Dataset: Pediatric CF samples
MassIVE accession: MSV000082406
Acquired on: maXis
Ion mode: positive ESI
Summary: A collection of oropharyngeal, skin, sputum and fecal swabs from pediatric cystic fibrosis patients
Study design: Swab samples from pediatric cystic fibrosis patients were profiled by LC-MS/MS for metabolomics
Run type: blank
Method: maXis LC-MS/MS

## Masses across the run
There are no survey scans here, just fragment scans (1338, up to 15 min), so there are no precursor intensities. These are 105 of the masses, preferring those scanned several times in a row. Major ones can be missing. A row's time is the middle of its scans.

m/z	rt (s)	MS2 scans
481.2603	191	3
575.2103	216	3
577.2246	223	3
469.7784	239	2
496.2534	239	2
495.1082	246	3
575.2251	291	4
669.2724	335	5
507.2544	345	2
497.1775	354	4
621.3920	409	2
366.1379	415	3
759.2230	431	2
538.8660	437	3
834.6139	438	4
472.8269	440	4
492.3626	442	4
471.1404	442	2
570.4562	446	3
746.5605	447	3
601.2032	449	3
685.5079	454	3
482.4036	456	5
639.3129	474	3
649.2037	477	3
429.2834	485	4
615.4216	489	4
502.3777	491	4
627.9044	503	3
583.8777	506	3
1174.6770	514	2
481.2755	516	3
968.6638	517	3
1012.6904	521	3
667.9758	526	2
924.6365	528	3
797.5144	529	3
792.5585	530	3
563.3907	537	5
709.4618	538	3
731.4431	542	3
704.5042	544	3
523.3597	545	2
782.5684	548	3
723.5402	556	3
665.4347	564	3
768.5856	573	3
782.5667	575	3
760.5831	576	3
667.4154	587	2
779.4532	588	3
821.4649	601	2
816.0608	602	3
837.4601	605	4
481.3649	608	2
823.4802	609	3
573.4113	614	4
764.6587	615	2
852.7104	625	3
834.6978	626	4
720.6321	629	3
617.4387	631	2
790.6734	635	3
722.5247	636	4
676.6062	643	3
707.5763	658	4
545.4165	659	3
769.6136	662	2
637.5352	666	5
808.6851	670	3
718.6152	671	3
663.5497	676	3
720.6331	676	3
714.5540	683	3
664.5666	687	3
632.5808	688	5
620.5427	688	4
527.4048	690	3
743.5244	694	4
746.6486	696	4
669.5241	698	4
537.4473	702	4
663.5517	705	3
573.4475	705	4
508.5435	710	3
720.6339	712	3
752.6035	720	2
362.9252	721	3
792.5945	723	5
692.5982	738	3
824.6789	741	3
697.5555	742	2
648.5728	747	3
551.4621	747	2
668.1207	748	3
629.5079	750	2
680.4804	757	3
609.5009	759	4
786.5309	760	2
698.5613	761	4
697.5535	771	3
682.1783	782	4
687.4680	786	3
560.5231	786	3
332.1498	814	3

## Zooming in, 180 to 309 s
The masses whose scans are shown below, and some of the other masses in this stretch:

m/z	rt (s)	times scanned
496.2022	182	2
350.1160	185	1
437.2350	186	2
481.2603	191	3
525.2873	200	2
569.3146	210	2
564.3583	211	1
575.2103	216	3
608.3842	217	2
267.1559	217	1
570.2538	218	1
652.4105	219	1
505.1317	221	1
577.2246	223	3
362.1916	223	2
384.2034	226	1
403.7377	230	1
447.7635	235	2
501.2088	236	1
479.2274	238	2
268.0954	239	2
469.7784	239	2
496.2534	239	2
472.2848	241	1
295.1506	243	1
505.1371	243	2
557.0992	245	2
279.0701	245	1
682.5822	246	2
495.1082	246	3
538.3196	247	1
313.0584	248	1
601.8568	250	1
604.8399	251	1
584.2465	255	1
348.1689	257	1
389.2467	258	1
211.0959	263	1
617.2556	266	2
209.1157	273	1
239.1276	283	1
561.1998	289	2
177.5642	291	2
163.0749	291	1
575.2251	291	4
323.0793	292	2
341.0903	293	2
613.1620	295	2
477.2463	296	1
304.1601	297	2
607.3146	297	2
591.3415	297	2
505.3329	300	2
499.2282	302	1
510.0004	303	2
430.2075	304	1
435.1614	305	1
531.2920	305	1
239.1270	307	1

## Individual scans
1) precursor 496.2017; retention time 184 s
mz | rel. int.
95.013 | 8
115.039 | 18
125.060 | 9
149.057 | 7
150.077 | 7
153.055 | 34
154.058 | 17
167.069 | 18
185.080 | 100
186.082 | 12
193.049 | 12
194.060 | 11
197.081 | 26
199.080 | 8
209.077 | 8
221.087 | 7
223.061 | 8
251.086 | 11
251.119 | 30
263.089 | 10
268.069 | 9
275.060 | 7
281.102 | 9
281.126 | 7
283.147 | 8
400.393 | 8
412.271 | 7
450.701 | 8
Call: Likely formula C20H30O13 ([M+NH4]+, ion C20H34NO13+). (p = 0.98).
Structure candidates for C20H30O13 [M+NH4]+, most likely first: COc1cc(OC2OC(COC3OC(CO)C(O)C3O)C(O)C(O)C2O)cc(OC)c1OC (0.04); COc1cc(OC2OC(COC3OCC(O)C(O)C3O)C(O)C(O)C2O)cc(OC)c1OC (0.04); Kelampayoside A, COc1cc(OC2OC(COC3OCC(O)(CO)C3O)C(O)C(O)C2O)cc(OC)c1OC (0.03); not listed (0.89)
Peak assignments: 95.013 C5H3O2+; 115.039 C5H7O3+; 125.060 C7H9O2+; 153.055 C8H9O3+; 185.080 C9H13O4+; 193.049 C10H9O4+; 194.060 C13H8NO+; 197.081 C10H13O4+; 275.060 C7H15O11+

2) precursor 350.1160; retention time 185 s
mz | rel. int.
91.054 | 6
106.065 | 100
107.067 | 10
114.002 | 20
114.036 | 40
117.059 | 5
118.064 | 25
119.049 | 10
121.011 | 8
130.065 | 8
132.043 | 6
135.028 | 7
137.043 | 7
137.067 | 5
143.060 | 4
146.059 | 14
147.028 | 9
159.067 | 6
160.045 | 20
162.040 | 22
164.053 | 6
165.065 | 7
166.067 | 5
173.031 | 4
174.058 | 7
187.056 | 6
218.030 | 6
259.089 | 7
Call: Level 3: C16H19N3O4S | [M+H]+ | Ampicillin or isomer | CC1(C)SC2C(NC(=O)C(N)c3ccccc3)C(=O)N2C1C(=O)O.
Peak assignments: 91.054 C7H7+; 106.065 C7H8N+; 114.036 C5H8NS+; 118.064 C8H8N+; 119.049 C8H7O+; 121.011 C7H5S+; 130.065 C9H8N+; 146.059 C9H8NO+; 164.053 C9H10NS+; 165.065 C8H9N2O2+; 174.058 C7H12NO2S+

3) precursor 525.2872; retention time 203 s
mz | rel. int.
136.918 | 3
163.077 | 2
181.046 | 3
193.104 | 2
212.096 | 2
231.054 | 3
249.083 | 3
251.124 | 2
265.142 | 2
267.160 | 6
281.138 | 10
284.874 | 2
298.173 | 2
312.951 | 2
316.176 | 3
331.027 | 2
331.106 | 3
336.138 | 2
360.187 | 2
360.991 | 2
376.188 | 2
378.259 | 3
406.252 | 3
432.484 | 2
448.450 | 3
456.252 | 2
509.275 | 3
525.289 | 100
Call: Tentative composition C22H46NaO12+. Another ion of the same compound would help confirm this.

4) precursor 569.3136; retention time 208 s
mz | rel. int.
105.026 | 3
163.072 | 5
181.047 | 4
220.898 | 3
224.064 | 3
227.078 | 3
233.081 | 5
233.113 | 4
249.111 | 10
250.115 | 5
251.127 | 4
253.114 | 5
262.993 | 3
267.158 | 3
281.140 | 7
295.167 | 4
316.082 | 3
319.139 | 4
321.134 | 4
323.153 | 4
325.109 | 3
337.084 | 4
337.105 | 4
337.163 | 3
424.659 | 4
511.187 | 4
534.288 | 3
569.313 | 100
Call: Tentative composition C24H50NaO13+. Another ion of the same compound would help confirm this.

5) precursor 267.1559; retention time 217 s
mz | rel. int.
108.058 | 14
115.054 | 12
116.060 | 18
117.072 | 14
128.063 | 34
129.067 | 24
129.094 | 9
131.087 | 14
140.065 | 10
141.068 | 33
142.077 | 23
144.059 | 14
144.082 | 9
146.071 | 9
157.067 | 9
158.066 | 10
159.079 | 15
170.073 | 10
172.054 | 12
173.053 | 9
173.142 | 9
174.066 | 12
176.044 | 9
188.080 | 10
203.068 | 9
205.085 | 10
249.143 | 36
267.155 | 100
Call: Tentative composition C13H24NaO4+. A better scan would help confirm this.

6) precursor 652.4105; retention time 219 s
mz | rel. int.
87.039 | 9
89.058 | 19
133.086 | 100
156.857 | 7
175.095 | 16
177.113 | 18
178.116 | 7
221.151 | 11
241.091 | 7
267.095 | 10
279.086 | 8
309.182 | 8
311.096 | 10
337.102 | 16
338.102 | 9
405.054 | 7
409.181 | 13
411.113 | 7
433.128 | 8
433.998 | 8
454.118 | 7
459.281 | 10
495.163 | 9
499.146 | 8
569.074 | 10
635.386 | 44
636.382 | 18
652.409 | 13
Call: [M+NH4]+ of C28H58O15, probably HO-PEG14-OH, OCCOCCOCCOCCOCCOCCOCCOCCOCCOCCOCCOCCOCCOCCO. (p = 0.85).
Structure candidates for C28H58O15 [M+NH4]+, most likely first: HO-PEG14-OH, OCCOCCOCCOCCOCCOCCOCCOCCOCCOCCOCCOCCOCCOCCO (0.85); not listed (0.15)
Peak assignments: 133.086 C6H13O3+ from *CCOCCOCCO; 177.113 C11H15NO+•; 241.091 C8H17O8+; 279.086 C14H15O6+; 309.182 C21H25O2+; 311.096 C11H19O10+; 635.386 C28H59O15+; 652.409 precursor

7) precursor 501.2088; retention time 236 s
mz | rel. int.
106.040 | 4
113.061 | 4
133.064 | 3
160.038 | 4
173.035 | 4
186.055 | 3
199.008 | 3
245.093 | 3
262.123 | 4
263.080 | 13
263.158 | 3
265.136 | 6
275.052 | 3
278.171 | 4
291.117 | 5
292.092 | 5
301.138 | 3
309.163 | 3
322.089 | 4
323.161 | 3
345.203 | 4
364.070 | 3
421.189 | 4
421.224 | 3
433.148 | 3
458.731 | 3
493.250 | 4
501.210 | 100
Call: Tentative composition C25H34NaO9+. A better scan would help confirm this.

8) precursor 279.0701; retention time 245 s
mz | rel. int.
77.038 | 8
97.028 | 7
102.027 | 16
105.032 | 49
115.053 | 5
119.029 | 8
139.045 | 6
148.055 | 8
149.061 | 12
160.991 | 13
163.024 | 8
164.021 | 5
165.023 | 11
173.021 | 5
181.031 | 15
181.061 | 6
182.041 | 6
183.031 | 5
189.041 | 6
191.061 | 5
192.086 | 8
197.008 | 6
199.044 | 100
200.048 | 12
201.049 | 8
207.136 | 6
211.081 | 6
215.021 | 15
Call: Fragments with one fitting formula: 97.028 C5H5O2+, 77.038 C6H5+. No confident formula. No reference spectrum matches.

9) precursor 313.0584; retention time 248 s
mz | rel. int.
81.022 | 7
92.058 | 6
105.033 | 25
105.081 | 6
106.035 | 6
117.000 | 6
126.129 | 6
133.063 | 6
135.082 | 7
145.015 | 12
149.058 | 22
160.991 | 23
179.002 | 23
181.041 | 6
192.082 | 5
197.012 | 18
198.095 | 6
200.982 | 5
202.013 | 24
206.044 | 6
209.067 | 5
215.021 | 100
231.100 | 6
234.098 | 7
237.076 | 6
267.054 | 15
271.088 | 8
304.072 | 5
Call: Tentative formulas, best first: C11H13N4O5S+, score 0.17. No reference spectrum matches.

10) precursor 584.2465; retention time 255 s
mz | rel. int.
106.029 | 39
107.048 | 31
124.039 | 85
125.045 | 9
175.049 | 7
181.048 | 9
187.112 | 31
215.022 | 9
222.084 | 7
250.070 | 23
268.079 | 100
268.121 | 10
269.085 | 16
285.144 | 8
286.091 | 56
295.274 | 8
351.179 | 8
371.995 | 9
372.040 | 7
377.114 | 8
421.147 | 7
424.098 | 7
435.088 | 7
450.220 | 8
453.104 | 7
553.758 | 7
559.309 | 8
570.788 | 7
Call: Likely formula C31H37NO10 ([M+H]+, ion C31H38NO10+). A better scan would help confirm this. (p = 0.89).
Structure candidates for C31H37NO10 [M+H]+, most likely first: O=C(OCC1OC(OC(CCc2ccc(O)cc2)CC(O)CCc2ccc(O)cc2)C(O)C(O)C1O)c1cccnc1 (in silico) (0.16); not listed (0.84)
Peak assignments: 106.029 C6H4NO+; 107.048 C7H7O+; 124.039 C6H6NO2+; 187.112 C13H15O+; 250.070 C12H12NO5+; 286.091 C12H16NO7+; 351.179 C19H27O6+; 421.147 C21H25O9+

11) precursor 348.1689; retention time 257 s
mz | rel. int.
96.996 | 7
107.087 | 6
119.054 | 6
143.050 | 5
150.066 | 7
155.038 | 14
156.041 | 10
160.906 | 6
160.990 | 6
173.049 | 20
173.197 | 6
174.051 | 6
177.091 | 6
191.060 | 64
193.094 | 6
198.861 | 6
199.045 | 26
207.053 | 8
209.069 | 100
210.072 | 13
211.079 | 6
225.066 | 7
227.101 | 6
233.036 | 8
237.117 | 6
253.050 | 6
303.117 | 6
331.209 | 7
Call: Tentative composition C21H22N3O2+. (p = 0.57).
Peak assignments: 150.066 C7H8N3O+; 177.091 C11H13O2+; 191.060 C13H7N2+; 209.069 C13H9N2O+; 225.066 C13H9N2O2+

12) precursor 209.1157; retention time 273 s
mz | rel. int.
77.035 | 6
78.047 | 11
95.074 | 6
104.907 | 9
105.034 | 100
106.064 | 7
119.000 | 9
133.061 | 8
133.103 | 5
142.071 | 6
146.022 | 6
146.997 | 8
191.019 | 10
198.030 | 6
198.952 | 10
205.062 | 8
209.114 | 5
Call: Likely formula C12H16O3 ([M+H]+, ion C12H17O3+). (p = 0.93). Class: Benzene and substituted derivatives. A better scan would help confirm this.
Structure candidates for C12H16O3 [M+H]+, most likely first: 2-propoxyethyl benzoate, CCCOCCOC(=O)c1ccccc1 (0.30); 2-propan-2-yloxyethyl benzoate, CC(C)OCCOC(=O)c1ccccc1 (0.08); not listed (0.62)
Peak assignments: 78.047 C6H6+•; 105.034 C7H5O+

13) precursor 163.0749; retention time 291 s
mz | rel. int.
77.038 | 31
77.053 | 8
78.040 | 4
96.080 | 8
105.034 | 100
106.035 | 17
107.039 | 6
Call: The ion is C10H11O2+. (p = 1.00).
Structure candidates, most likely first: Allyl benzoate, C=CCOC(=O)c1ccccc1 as [M+H]+ (0.23); Benzoylacetone, CC(=O)CC(=O)c1ccccc1 as [M+H]+ (0.11); 3-hydroxypropyl benzoate, O=C(OCCCO)c1ccccc1 as [M+H-H2O]+ (0.06); not listed (0.60)
Peak assignments: 77.038 C6H5+; 105.034 C7H5O+

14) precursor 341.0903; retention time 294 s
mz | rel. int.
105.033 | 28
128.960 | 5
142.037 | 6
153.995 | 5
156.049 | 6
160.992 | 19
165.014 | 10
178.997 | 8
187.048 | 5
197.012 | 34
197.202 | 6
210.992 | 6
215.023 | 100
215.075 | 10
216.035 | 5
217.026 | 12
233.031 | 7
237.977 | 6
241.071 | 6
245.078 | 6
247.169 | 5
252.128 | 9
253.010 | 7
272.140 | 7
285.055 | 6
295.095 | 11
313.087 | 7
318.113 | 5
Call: Tentative formulas, best first: C13H17N4O5S+, score 0.20. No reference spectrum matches.

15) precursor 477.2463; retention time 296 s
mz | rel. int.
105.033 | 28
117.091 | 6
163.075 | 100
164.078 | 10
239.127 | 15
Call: The ion is C26H37O8+. (p = 0.99).
Peak assignments: 105.033 C7H5O+; 117.091 C6H13O2+; 163.075 C10H11O2+; 239.127 C13H19O4+

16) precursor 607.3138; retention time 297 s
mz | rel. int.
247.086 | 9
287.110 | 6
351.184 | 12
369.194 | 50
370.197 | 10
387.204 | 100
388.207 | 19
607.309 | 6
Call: Tentative formulas, best first: C29H53O9P2+, score 0.40. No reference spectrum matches.

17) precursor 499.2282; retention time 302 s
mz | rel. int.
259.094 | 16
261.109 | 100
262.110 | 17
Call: The ion is C26H36NaO8+. (p = 0.94).
Peak assignments: 259.094 C13H16NaO4+; 261.109 C13H18NaO4+

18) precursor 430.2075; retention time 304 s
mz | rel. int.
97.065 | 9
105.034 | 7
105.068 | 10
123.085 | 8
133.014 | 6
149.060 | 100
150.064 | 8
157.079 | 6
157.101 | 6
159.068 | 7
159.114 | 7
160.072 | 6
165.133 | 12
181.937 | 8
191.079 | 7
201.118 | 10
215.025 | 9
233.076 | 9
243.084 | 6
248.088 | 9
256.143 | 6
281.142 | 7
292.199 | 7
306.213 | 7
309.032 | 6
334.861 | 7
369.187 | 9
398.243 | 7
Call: Tentative composition C20H32NO9+. A better scan would help confirm this.

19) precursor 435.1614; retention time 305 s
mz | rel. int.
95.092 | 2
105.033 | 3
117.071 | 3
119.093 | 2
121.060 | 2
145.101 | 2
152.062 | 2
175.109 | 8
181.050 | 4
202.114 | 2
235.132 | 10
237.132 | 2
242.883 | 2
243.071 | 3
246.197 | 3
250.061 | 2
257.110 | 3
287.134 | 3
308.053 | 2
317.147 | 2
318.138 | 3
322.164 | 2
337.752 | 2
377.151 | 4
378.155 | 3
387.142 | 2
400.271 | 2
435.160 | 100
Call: Tentative composition C20H28NaO9+. A better scan would help confirm this.

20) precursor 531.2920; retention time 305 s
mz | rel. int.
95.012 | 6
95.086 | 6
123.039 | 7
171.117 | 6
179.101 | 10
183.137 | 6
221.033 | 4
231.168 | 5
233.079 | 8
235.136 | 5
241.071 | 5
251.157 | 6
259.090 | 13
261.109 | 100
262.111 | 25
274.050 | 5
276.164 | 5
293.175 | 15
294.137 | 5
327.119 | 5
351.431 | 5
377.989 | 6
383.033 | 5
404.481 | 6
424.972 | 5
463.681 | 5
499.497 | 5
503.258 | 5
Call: Fragments with one fitting formula: 171.117 C13H15+, 95.012 C5H3O2+. No confident formula. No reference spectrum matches.

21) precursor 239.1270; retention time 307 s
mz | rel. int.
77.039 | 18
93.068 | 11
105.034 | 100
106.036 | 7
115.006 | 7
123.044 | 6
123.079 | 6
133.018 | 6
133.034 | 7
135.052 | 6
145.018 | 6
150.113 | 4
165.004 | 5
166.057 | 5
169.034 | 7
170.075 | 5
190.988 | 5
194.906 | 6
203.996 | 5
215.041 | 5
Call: Tentative composition C13H19O4+. (p = 0.70).
Structure candidates for C13H18O4 [M+H]+, most likely first: 4-(2-hydroxyethoxy)butyl benzoate, O=C(OCCCCOCCO)c1ccccc1 (0.11); not listed (0.89)
Peak assignments: 105.034 C7H5O+; 123.044 C7H7O2+; 123.079 C8H11O+

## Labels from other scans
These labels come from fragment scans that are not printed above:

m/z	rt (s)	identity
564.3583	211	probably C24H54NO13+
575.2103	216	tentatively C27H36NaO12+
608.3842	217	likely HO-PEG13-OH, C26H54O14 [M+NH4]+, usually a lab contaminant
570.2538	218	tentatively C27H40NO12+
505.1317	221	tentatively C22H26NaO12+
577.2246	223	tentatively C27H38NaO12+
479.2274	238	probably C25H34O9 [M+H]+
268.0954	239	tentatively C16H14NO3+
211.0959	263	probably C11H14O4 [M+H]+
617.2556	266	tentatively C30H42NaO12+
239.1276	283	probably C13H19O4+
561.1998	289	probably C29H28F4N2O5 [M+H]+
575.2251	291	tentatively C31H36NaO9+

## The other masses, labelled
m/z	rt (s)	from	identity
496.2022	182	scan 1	probably C20H30O13 [M+NH4]+
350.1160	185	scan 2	tentatively Ampicillin or an isomer, C16H19N3O4S [M+H]+
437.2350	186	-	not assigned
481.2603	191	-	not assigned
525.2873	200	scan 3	tentatively C22H46NaO12+
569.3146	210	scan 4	tentatively C24H50NaO13+
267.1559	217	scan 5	tentatively C13H24NaO4+
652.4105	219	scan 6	likely HO-PEG14-OH, C28H58O15 [M+NH4]+, usually a lab contaminant
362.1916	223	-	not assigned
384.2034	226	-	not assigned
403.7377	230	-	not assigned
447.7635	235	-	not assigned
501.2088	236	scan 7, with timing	probably [M+Na]+ of the molecule that gives 479.2274 (C25H34O9)
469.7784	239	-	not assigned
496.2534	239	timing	probably [M+NH4]+ of the molecule that gives 479.2274 (C25H34O9)
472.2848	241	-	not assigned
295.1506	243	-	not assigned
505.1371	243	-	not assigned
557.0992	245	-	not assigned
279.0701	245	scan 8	not assigned
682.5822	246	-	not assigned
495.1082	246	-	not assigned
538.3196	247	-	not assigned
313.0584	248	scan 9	not assigned
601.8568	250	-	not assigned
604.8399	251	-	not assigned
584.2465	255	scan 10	probably C31H37NO10 [M+H]+
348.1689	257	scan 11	tentatively C21H22N3O2+
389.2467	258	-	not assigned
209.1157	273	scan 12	probably C12H16O3 [M+H]+
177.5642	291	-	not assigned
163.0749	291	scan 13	C10H11O2+
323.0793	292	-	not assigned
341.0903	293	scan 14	not assigned
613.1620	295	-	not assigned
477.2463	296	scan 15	C26H37O8+
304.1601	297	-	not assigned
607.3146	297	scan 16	not assigned
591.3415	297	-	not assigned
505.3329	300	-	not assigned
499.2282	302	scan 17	C26H36NaO8+
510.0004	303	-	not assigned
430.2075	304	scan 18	tentatively C20H32NO9+
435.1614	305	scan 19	tentatively C20H28NaO9+
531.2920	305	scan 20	not assigned
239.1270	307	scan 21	tentatively C13H19O4+

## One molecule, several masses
- At 238 s, 3 masses probably come from one molecule, C25H34O9: 479.2274 [M+H]+, 501.2088 [M+Na]+ and 496.2534 [M+NH4]+.